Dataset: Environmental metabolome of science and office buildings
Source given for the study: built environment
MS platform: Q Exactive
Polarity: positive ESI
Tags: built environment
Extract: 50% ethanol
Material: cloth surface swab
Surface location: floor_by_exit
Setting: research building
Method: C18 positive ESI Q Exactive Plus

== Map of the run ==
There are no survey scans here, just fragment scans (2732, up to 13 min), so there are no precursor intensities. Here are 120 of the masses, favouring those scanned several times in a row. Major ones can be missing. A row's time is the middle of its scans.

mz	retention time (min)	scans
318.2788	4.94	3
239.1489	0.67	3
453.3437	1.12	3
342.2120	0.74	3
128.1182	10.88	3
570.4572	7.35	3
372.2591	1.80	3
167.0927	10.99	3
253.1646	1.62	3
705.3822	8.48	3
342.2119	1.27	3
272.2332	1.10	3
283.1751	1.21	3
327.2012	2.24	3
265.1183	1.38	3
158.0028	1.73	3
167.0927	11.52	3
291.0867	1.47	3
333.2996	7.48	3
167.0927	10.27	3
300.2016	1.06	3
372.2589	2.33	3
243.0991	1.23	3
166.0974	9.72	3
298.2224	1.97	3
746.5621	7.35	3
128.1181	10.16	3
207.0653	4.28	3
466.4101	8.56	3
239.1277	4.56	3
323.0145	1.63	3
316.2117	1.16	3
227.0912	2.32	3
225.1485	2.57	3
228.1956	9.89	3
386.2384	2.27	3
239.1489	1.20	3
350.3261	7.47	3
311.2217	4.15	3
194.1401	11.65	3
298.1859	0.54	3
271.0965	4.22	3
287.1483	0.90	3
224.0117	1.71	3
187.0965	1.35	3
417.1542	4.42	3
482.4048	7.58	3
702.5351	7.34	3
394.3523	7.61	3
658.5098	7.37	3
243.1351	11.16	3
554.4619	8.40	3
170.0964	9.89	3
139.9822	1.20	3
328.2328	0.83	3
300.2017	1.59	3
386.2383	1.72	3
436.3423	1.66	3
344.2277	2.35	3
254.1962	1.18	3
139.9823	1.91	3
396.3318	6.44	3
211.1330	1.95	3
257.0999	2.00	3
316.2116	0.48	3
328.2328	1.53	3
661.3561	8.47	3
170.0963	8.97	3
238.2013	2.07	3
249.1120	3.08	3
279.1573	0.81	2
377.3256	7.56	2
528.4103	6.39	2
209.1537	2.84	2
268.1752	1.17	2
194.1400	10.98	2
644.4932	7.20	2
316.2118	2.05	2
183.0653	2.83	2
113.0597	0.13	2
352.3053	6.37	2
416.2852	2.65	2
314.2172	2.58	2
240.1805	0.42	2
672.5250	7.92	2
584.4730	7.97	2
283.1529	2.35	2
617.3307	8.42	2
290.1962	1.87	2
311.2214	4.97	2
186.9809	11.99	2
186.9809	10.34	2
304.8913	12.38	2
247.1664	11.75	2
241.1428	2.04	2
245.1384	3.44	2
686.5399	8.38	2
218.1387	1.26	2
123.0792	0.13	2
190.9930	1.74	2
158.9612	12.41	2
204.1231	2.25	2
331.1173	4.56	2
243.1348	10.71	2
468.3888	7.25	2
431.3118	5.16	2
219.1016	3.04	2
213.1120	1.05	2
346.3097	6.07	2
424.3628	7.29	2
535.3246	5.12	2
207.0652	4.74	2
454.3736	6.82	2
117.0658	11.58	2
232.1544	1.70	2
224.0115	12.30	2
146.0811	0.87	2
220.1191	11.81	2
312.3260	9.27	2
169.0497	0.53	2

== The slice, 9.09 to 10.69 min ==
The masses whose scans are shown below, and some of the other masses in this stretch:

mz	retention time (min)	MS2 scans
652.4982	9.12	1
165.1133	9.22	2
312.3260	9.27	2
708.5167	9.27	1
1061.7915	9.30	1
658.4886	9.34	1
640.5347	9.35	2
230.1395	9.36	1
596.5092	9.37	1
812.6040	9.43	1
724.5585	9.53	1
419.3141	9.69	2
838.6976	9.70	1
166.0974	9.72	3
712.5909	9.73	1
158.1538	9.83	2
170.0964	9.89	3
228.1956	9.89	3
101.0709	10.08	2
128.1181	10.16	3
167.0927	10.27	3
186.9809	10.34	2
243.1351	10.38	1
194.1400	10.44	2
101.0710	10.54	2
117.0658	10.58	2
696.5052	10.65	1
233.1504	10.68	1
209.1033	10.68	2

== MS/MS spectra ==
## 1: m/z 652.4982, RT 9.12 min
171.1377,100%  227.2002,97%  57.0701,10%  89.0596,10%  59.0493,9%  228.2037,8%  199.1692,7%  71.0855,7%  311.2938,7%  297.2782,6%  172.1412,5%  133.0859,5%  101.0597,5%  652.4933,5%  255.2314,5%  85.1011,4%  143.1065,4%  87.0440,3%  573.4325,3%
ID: Tentatively CCCCCCCCCCCC(=O)OCCOCCOCCOCCOCCOCCOCCOC(=O)CCCCCCC or a related isomer (C34H66O10, [M+NH4]+). Likely class: Fatty Acyls.
Fragment ions:
- 652.4933: C34H70NO10+ (precursor)
- 311.2938: C20H39O2+
- 297.2782: C19H37O2+
- 255.2314: C16H31O2+
- 227.2002: C14H27O2+
- 199.1692: C12H23O2+
- 171.1377: C10H19O2+
- 101.0597: C5H9O2+
- 71.0855: C5H11+
- 59.0493: C3H7O+
- 57.0701: C4H9+

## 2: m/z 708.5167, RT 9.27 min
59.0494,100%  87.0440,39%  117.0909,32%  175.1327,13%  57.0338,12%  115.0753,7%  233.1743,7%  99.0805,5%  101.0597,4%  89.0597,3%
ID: Ranked ion formulas (unconfirmed): C37H75NO9P+, score 0.77. Top candidate: [M+H]+ of C37H74NO9P. Assuming C37H75NO9P+: assigned product ions: 233.1743 C12H25O4+, 175.1327 C9H19O3+, 117.0909 C6H13O2+, 115.0753 C6H11O2+, 99.0805 C6H11O+, 87.0440 C4H7O2+, 59.0494 C3H7O+, 57.0338 C3H5O+.

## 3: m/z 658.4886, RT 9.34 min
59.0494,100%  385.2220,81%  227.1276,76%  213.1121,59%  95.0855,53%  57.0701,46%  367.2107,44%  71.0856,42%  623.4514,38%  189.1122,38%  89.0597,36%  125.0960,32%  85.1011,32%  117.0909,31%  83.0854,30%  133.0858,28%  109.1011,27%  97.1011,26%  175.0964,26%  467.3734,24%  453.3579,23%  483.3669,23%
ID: Tentative composition C36H68NO9+.
Fragment ions:
- 623.4514: C36H63O8+
- 483.3669: C28H51O6+
- 467.3734: C28H51O5+
- 453.3579: C27H49O5+
- 385.2220: C20H33O7+
- 227.1276: C12H19O4+
- 213.1121: C11H17O4+
- 189.1122: C9H17O4+
- 175.0964: C8H15O4+
- 125.0960: C8H13O+
- 117.0909: C6H13O2+
- 109.1011: C8H13+
- 97.1011: C7H13+
- 95.0855: C7H11+
- 85.1011: C6H13+
- 83.0854: C6H11+
- 71.0856: C5H11+
- 59.0494: C3H7O+
- 57.0701: C4H9+

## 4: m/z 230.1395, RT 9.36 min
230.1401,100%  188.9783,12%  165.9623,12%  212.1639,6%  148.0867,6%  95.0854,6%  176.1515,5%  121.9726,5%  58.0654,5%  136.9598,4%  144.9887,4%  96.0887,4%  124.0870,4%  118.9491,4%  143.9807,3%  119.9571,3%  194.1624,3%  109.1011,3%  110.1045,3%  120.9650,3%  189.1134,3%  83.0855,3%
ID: The ion is C12H16N5+. This scan alone may not settle the call.

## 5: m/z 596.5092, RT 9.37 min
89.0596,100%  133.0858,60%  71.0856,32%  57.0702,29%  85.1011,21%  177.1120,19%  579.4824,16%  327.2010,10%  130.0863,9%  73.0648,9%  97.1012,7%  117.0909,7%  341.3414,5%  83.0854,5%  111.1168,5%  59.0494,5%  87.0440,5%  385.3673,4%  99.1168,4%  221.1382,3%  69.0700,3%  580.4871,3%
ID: Tentatively CCCCCCCCCCCCCCCCCCOCCOCCOCCOCCOCCOCCOCCO or a related isomer (C32H66O8, [M+NH4]+). Likely class: Organooxygen compounds.
Fragment ions:
- 579.4824: C32H67O8+
- 327.2010: C14H31O8+
- 117.0909: C6H13O2+
- 111.1168: C8H15+
- 97.1012: C7H13+
- 87.0440: C4H7O2+
- 85.1011: C6H13+
- 83.0854: C6H11+
- 73.0648: C4H9O+
- 71.0856: C5H11+
- 59.0494: C3H7O+
- 57.0702: C4H9+

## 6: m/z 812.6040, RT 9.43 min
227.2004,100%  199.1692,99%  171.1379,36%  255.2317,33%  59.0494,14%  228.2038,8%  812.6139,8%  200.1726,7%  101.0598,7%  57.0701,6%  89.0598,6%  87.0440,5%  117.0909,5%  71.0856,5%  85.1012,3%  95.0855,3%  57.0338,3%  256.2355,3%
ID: C42H86NO13+; most likely C42H82O13 as [M+NH4]+. No structure assigned.
Chance of each structure for C42H82O13 [M+NH4]+:
- CCCCCCCCCCCC(=O)OCCOCCOCCOCCOCCOCCOCCOCCOCCOCCOC(=O)CCCCCCCCC (0.32)
- CCCCCCCCCCCCCC(=O)OCCOCCOCCOCCOCCOCCOCCOCCOCCOCCOC(=O)CCCCCCC (in silico) (0.09)
- none of these (0.59)
Fragment ions:
- 812.6139: C42H86NO13+ (precursor)
- 255.2317: C16H31O2+
- 227.2004: C14H27O2+
- 199.1692: C12H23O2+
- 171.1379: C10H19O2+
- 117.0909: C6H13O2+
- 101.0598: C5H9O2+
- 89.0598: C4H9O2+
- 87.0440: C4H7O2+
- 71.0856: C5H11+
- 59.0494: C3H7O+
- 57.0701: C4H9+

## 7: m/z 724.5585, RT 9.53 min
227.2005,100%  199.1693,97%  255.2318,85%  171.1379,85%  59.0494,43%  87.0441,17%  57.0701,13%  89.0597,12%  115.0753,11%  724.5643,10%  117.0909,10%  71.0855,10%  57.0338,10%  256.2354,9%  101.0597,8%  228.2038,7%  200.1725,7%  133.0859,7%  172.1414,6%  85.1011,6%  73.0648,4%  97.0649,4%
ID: C38H78NO11+; most likely C38H74O11 as [M+NH4]+. No structure assigned. Likely class: Glycerolipids.
Chance of each structure for C38H74O11 [M+NH4]+:
- CCCCCCCCCCCC(=O)OCCOCCOCCOCCOCCOCCOCCOCCOC(=O)CCCCCCCCC (0.48)
- CCCCCCCCCCCCCC(=O)OCCOCCOCCOCCOCCOCCOCCOCCOC(=O)CCCCCCC (in silico) (0.06)
- none of these (0.46)
Fragment ions:
- 724.5643: C38H78NO11+ (precursor)
- 255.2318: C16H31O2+
- 227.2005: C14H27O2+
- 199.1693: C12H23O2+
- 171.1379: C10H19O2+
- 117.0909: C6H13O2+
- 115.0753: C6H11O2+
- 101.0597: C5H9O2+
- 97.0649: C6H9O+
- 87.0441: C4H7O2+
- 85.1011: C6H13+
- 73.0648: C4H9O+
- 71.0855: C5H11+
- 59.0494: C3H7O+
- 57.0701: C4H9+
- 57.0338: C3H5O+

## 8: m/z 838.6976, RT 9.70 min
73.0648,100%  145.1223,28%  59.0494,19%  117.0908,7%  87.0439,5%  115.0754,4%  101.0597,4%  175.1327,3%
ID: Low-mass fragments fit 145.1223 C8H17O2+, 117.0908 C6H13O2+, 87.0439 C4H7O2+, 73.0648 C4H9O+, 59.0494 C3H7O+.

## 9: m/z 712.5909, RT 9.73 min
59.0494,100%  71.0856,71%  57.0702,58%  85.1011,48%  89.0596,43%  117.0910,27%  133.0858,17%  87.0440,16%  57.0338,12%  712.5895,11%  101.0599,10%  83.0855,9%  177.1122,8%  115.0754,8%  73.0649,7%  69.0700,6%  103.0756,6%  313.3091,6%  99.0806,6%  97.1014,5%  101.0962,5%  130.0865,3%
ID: C38H82NO10+; most likely C38H78O10 as [M+NH4]+. No structure assigned. Likely class: Organooxygen compounds.
Chance of each structure for C38H78O10 [M+NH4]+:
- CCCCCCCCCCCCCCOCC(C)OCC(C)OCC(C)OCC(C)OCC(C)OCC(C)OCCOCCOCCO (0.15)
- none of these (0.85)
Fragment ions:
- 712.5895: C38H82NO10+ (precursor)
- 313.3091: C20H41O2+
- 117.0910: C6H13O2+
- 115.0754: C6H11O2+
- 103.0756: C5H11O2+
- 101.0962: C6H13O+
- 101.0599: C5H9O2+
- 99.0806: C6H11O+
- 97.1014: C7H13+
- 87.0440: C4H7O2+
- 85.1011: C6H13+
- 83.0855: C6H11+
- 73.0649: C4H9O+
- 71.0856: C5H11+
- 69.0700: C5H9+
- 59.0494: C3H7O+
- 57.0702: C4H9+
- 57.0338: C3H5O+

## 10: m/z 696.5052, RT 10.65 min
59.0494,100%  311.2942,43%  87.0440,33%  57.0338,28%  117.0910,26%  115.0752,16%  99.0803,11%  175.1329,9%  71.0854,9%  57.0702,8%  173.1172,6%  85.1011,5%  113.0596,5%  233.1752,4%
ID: Ranked ion formulas (unconfirmed): C39H70NO9+, score 0.77. Top candidate: [M+H]+ of C39H69NO9. Assuming C39H70NO9+: assigned product ions: 311.2942 C20H39O2+, 233.1752 C12H25O4+, 175.1329 C9H19O3+, 173.1172 C9H17O3+, 117.0910 C6H13O2+, 115.0752 C6H11O2+, 113.0596 C6H9O2+, 99.0803 C6H11O+, 87.0440 C4H7O2+, 85.1011 C6H13+, 71.0854 C5H11+, 59.0494 C3H7O+, 57.0702 C4H9+, 57.0338 C3H5O+.

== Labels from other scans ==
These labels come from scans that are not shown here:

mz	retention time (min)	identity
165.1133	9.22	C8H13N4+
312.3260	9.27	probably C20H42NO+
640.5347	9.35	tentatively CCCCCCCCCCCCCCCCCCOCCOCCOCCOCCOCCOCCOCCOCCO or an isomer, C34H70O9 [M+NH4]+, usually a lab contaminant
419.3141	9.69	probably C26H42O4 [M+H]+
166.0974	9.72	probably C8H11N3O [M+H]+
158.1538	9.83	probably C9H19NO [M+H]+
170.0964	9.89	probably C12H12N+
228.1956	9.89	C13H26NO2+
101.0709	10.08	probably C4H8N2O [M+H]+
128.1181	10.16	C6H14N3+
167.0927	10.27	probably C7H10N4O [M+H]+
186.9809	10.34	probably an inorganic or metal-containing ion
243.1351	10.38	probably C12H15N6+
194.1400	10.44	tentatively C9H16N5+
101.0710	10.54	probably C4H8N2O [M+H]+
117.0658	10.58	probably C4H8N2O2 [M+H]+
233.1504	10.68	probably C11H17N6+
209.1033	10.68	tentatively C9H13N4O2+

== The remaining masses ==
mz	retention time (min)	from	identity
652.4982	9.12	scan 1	tentatively CCCCCCCCCCCC(=O)OCCOCCOCCOCCOCCOCCOCCOC(=O)CCCCCCC or an isomer, C34H66O10 [M+NH4]+, usually a lab contaminant
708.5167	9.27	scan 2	unlabelled
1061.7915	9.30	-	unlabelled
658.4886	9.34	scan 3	tentatively C36H68NO9+
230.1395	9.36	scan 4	probably C12H16N5+
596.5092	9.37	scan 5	tentatively CCCCCCCCCCCCCCCCCCOCCOCCOCCOCCOCCOCCOCCO or an isomer, C32H66O8 [M+NH4]+, usually a lab contaminant
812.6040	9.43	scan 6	probably C42H82O13 [M+NH4]+
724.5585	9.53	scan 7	probably C38H74O11 [M+NH4]+
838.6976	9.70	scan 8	unlabelled
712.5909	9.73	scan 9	probably C38H78O10 [M+NH4]+
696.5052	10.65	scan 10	unlabelled